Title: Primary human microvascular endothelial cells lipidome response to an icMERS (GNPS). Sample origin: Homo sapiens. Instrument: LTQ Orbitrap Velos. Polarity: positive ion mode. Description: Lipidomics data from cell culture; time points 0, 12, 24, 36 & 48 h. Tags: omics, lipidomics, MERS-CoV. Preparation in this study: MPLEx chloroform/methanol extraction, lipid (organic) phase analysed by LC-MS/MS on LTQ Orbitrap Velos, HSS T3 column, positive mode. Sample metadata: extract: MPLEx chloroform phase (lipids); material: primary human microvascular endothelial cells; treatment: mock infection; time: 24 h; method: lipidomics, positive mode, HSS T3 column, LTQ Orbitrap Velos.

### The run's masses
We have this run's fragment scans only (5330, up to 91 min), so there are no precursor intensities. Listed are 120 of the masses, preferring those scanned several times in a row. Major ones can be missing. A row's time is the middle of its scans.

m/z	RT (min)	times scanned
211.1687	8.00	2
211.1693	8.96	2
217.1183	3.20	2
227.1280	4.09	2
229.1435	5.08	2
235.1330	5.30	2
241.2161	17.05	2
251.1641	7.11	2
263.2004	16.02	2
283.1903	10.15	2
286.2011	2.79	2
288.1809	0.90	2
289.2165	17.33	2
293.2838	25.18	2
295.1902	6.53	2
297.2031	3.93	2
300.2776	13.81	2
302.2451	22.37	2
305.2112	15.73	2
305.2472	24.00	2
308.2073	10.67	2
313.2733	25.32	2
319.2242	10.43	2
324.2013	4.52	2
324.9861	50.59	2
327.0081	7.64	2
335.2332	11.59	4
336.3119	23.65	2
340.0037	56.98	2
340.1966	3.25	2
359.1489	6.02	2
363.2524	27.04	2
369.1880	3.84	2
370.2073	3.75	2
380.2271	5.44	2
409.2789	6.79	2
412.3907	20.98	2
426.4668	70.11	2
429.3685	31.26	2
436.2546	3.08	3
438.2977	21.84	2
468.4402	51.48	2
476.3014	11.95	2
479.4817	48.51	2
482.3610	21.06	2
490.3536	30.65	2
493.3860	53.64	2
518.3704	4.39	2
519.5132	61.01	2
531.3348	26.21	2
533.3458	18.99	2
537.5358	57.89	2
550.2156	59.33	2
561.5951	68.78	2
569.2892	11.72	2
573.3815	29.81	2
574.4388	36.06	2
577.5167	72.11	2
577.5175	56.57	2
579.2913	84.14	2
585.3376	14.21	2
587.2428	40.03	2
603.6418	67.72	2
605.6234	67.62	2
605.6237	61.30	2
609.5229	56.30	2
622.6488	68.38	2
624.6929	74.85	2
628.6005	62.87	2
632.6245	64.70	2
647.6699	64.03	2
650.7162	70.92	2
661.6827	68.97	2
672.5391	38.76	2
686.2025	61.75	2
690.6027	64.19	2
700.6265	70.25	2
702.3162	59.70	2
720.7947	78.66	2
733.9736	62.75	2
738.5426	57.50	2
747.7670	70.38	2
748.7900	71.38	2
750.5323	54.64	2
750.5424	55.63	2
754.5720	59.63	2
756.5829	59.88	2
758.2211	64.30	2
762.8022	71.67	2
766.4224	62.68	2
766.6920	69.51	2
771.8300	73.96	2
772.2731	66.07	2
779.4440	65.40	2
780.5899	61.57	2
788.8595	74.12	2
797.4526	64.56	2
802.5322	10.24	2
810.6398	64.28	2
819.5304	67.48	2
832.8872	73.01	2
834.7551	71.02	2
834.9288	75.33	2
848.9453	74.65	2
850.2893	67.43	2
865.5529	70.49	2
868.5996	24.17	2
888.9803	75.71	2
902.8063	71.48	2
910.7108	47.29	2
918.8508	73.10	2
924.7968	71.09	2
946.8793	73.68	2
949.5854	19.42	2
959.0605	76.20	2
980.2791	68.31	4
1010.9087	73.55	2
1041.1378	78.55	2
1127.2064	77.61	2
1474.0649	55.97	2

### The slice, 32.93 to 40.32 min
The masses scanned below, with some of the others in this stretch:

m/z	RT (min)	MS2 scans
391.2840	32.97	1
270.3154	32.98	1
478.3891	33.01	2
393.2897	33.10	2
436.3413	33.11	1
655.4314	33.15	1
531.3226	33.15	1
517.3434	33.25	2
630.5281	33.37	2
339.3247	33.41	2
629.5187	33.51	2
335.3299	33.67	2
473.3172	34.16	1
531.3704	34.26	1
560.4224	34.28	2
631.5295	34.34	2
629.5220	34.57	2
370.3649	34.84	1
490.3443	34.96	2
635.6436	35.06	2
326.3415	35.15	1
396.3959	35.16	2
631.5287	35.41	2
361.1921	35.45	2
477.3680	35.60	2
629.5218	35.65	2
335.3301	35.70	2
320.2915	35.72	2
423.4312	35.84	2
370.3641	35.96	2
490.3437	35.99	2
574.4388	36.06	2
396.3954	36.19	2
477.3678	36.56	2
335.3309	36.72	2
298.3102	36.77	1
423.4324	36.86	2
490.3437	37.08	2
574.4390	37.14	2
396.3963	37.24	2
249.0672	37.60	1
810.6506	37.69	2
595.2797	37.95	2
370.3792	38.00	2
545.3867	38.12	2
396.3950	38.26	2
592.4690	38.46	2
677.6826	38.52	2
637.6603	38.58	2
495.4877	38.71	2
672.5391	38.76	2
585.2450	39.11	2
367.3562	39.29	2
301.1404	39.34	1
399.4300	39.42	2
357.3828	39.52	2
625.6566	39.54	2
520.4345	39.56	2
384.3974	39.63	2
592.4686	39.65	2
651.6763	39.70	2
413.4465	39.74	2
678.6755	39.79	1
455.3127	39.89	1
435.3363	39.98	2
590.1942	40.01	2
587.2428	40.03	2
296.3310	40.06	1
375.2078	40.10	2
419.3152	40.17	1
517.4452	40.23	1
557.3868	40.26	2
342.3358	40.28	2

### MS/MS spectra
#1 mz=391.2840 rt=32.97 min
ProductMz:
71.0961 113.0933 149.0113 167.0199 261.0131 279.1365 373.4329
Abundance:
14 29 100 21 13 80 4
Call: Ion formula probably C24H39O4+. This scan alone may not settle the call. Much of the strong signal is not assigned to this ion.

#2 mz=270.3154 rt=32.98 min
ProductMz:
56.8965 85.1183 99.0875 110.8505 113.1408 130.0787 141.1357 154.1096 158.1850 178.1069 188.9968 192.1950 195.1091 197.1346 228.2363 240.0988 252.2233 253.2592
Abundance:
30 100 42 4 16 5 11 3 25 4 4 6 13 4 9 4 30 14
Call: Ion formula probably C18H40N+. Much of the strong signal is not assigned to this ion.

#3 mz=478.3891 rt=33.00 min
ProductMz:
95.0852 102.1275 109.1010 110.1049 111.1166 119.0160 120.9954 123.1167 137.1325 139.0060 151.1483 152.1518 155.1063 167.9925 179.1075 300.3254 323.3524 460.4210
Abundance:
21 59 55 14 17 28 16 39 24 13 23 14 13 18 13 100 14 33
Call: Ion formula probably C29H52NO4+. This scan alone may not settle the call.
Fragment ions: 95.0852 = C7H11+; 102.1275 = C6H16N+; 109.1010 = C8H13+; 111.1166 = C8H15+; 123.1167 = C9H15+; 137.1325 = C10H17+; 151.1483 = C11H19+; 155.1063 = C9H15O2+; 179.1075 = C11H15O2+; 300.3254 = C19H42NO+ loss of C10H10O3

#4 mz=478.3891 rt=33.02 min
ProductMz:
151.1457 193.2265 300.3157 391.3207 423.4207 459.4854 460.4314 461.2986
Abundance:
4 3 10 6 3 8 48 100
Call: Ion formula probably C29H52NO4+. This scan alone may not settle the call. Much of the strong signal is not assigned to this ion.

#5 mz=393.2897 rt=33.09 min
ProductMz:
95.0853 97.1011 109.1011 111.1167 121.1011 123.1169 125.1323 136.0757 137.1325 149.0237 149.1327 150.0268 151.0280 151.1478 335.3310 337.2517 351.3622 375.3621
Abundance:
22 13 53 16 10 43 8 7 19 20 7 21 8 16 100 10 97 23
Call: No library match. Formula: undetermined. Low-mass fragments fit 151.1478 C11H19+, 149.1327 C11H17+, 137.1325 C10H17+, 136.0757 C8H10NO+, 125.1323 C9H17+, 123.1169 C9H15+, 121.1011 C9H13+, 111.1167 C8H15+, 109.1011 C8H13+, 97.1011 C7H13+, 95.0853 C7H11+.

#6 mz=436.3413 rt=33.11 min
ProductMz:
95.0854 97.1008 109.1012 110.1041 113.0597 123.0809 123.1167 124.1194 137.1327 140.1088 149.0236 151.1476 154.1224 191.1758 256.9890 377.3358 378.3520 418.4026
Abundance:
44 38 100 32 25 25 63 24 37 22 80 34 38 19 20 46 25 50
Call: Ion formula probably C26H46NO4+.
Fragment ions: 95.0854 = C7H11+; 97.1008 = C7H13+; 109.1012 = C8H13+; 113.0597 = C6H9O2+; 123.0809 = C8H11O+; 123.1167 = C9H15+; 137.1327 = C10H17+; 149.0236 = C8H5O3+; 151.1476 = C11H19+; 154.1224 = C9H16NO+

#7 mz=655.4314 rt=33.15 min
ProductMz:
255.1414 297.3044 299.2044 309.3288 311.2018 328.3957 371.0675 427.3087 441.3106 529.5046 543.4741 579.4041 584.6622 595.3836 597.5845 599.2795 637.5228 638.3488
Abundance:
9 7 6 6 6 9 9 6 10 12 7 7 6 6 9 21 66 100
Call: Ion formula probably C38H59N2O7+. Another ion of the same compound would help confirm this. Much of the strong signal is not assigned to this ion.

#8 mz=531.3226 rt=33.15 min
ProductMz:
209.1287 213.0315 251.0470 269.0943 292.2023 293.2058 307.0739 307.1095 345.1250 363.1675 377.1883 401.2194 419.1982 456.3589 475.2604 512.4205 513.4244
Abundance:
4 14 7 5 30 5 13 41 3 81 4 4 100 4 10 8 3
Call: Ion formula probably C31H48O5P+.
Fragment ions: 213.0315 = C9H10O4P+; 251.0470 = C12H12O4P+; 269.0943 = C13H18O4P+; 307.0739 = C15H16O5P+; 307.1095 = C16H20O4P+; 419.1982 = C23H32O5P+ loss of C8H16; 475.2604 = C27H40O5P+ loss of C4H8

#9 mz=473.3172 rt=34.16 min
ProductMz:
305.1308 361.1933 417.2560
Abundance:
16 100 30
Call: Ion C29H46O3P+, likely [M+H]+ of C29H45O3P; structure open.
Fragment ions: 305.1308 = C17H22O3P+ loss of C12H24; 361.1933 = C21H30O3P+ loss of C8H16; 417.2560 = C25H38O3P+ loss of C4H8

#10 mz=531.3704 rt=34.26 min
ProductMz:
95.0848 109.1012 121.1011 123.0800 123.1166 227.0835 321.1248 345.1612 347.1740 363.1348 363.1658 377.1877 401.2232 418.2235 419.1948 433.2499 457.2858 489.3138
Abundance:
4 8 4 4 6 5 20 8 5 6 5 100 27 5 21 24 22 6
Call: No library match. Formula: undetermined. Low-mass fragments fit 123.1166 C9H15+, 109.1012 C8H13+.

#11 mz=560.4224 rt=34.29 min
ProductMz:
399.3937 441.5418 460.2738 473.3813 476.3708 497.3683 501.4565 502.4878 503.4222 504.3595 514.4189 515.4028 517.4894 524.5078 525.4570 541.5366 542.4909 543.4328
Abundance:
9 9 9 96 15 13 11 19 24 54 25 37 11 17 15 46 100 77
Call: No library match. Formula: undetermined. Neutral losses: CH3NO to 515.4028, CH2O2 to 514.4189, C4H8 to 504.3595.

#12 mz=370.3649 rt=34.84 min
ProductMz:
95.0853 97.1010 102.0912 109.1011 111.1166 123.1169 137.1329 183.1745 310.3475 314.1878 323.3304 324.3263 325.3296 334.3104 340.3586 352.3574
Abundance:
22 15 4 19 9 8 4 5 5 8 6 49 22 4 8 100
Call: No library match. Formula: undetermined. Low-mass fragments fit 123.1169 C9H15+, 111.1166 C8H15+, 109.1011 C8H13+, 97.1010 C7H13+, 95.0853 C7H11+.

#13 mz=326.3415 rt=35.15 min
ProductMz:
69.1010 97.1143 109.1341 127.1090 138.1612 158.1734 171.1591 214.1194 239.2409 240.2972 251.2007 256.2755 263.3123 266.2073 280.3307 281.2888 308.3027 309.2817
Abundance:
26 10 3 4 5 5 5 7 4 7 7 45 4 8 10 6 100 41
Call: Ion formula probably C21H44NO+.

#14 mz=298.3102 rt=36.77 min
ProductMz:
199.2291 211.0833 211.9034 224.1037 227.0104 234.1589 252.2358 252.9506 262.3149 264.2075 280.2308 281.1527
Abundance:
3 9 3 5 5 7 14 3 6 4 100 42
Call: Ion formula probably C19H40NO+. Much of the strong signal is not assigned to this ion.

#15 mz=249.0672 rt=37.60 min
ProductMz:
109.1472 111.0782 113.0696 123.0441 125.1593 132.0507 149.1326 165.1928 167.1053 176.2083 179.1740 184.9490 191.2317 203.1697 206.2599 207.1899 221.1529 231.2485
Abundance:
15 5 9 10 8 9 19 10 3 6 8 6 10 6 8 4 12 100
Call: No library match. Formula: undetermined. Low-mass fragments fit 123.0441 C7H7O2+.

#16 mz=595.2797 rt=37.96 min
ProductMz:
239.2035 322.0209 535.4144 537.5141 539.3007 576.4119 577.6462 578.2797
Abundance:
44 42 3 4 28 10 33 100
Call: Ion formula probably C36H39N2O6+.

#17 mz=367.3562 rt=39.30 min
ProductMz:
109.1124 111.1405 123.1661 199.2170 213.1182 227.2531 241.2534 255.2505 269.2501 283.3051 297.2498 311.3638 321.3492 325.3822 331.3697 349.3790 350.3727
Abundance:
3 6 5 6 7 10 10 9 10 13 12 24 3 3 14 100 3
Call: Composition C24H47O2+; not identified further. This scan alone may not settle the call. Much of the strong signal is not assigned to this ion.

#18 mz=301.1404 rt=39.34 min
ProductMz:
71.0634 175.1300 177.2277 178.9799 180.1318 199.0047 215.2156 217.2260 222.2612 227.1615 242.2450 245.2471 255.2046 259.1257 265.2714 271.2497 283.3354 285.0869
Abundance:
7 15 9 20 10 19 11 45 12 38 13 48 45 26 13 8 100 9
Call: Ion formula probably C16H22NaO4+. This scan alone may not settle the call. Much of the strong signal is not assigned to this ion.

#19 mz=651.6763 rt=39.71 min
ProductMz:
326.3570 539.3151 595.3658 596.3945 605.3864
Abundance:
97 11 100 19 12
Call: Composition C42H87N2O2+; not identified further. This scan alone may not settle the call. Much of the strong signal is not assigned to this ion.

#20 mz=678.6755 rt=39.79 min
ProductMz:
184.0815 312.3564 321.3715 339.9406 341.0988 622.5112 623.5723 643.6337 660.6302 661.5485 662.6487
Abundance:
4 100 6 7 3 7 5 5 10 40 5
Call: Ion formula probably C44H88NO3+. This scan alone may not settle the call. Much of the strong signal is not assigned to this ion.

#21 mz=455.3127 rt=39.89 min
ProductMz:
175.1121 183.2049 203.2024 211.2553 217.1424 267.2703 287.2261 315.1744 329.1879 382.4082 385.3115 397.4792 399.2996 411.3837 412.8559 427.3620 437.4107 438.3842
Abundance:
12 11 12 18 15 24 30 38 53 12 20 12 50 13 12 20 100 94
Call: Ion formula probably C27H44NaO4+. This scan alone may not settle the call.

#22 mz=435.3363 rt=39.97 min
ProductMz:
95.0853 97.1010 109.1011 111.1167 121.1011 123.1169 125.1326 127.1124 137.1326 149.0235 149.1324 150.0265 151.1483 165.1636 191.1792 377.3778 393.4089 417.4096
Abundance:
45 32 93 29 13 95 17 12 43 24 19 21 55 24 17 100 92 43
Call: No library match. Formula: undetermined. Low-mass fragments fit 165.1636 C12H21+, 151.1483 C11H19+, 149.1324 C11H17+, 137.1326 C10H17+, 125.1326 C9H17+, 123.1169 C9H15+, 121.1011 C9H13+, 111.1167 C8H15+, 109.1011 C8H13+, 97.1010 C7H13+, 95.0853 C7H11+.

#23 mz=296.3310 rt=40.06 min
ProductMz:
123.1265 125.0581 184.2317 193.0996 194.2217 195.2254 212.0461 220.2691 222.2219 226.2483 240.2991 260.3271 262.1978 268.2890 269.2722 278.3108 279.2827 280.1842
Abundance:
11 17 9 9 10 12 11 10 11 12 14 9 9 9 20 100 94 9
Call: Ion formula probably C20H42N+. Much of the strong signal is not assigned to this ion.

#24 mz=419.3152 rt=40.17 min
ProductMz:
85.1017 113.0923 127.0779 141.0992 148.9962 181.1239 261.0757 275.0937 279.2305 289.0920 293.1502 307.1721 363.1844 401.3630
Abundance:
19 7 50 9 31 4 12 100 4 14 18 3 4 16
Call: Ion formula probably C26H43O4+. Much of the strong signal is not assigned to this ion.

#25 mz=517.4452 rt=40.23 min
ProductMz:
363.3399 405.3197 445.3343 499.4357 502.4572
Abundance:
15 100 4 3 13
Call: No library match. Ranked ion formulas (unconfirmed): C30H61O6+, score 0.92. The first would be C30H60O6 as [M+H]+.

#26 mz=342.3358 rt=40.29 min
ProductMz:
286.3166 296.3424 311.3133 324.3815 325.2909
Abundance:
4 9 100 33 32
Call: Ion formula probably C21H44NO2+. This scan alone may not settle the call. Much of the strong signal is not assigned to this ion.

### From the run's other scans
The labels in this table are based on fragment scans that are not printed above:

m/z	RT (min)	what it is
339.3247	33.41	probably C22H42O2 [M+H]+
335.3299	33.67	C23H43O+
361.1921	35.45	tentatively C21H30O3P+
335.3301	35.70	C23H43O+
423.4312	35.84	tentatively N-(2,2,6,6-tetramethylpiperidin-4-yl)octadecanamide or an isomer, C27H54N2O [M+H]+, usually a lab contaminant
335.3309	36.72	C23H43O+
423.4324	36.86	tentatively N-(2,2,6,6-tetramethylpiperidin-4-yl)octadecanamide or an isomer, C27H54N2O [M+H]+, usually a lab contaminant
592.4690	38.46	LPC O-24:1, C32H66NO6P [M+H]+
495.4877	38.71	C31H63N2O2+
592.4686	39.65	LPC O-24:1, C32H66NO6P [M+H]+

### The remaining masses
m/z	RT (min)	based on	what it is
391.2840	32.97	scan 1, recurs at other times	tentatively C24H39O4+ (the spectrum may be mixed) (perhaps background, or a peak's tail)
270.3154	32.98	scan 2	tentatively C18H40N+ (the spectrum may be mixed)
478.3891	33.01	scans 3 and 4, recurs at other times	tentatively C29H52NO4+ (perhaps background, or a peak's tail)
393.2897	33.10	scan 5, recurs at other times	not assigned (perhaps background, or a peak's tail)
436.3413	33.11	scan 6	tentatively C26H46NO4+
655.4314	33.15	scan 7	tentatively C38H59N2O7+ (the spectrum may be mixed)
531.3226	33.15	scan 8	tentatively C31H48O5P+
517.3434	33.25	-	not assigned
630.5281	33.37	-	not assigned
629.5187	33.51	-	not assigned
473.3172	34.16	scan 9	probably C29H45O3P [M+H]+
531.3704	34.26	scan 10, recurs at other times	not assigned (perhaps background, or a peak's tail)
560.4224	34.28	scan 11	not assigned
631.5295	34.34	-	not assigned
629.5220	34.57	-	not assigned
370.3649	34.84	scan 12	not assigned
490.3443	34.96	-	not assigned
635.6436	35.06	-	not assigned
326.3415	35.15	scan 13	tentatively C21H44NO+
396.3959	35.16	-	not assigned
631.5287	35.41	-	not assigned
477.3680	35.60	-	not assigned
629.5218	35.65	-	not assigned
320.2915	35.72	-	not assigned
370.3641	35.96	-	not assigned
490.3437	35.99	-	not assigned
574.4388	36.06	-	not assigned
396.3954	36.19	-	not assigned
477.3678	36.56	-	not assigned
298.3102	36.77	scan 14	tentatively C19H40NO+ (the spectrum may be mixed)
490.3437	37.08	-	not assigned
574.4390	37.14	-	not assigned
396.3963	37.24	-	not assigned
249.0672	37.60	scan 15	not assigned
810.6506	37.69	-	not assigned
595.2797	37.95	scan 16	tentatively C36H39N2O6+
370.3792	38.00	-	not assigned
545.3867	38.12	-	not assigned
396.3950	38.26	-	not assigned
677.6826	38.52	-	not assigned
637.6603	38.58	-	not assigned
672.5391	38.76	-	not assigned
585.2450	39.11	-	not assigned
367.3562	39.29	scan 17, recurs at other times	probably C24H47O2+ (the spectrum may be mixed) (perhaps background, or a peak's tail)
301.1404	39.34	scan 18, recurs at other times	tentatively C16H22NaO4+ (the spectrum may be mixed) (perhaps background, or a peak's tail)
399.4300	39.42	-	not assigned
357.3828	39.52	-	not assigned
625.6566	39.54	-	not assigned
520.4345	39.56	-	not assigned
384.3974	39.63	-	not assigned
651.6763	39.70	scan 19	probably C42H87N2O2+ (the spectrum may be mixed)
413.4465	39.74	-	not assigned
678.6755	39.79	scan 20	tentatively C44H88NO3+ (the spectrum may be mixed)
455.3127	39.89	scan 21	tentatively C27H44NaO4+
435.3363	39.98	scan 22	not assigned
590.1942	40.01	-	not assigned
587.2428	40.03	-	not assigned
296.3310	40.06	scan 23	tentatively C20H42N+ (the spectrum may be mixed)
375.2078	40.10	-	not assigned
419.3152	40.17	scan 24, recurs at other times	tentatively C26H43O4+ (the spectrum may be mixed) (perhaps background, or a peak's tail)
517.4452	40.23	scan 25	not assigned
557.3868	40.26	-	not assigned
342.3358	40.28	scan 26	tentatively C21H44NO2+ (the spectrum may be mixed)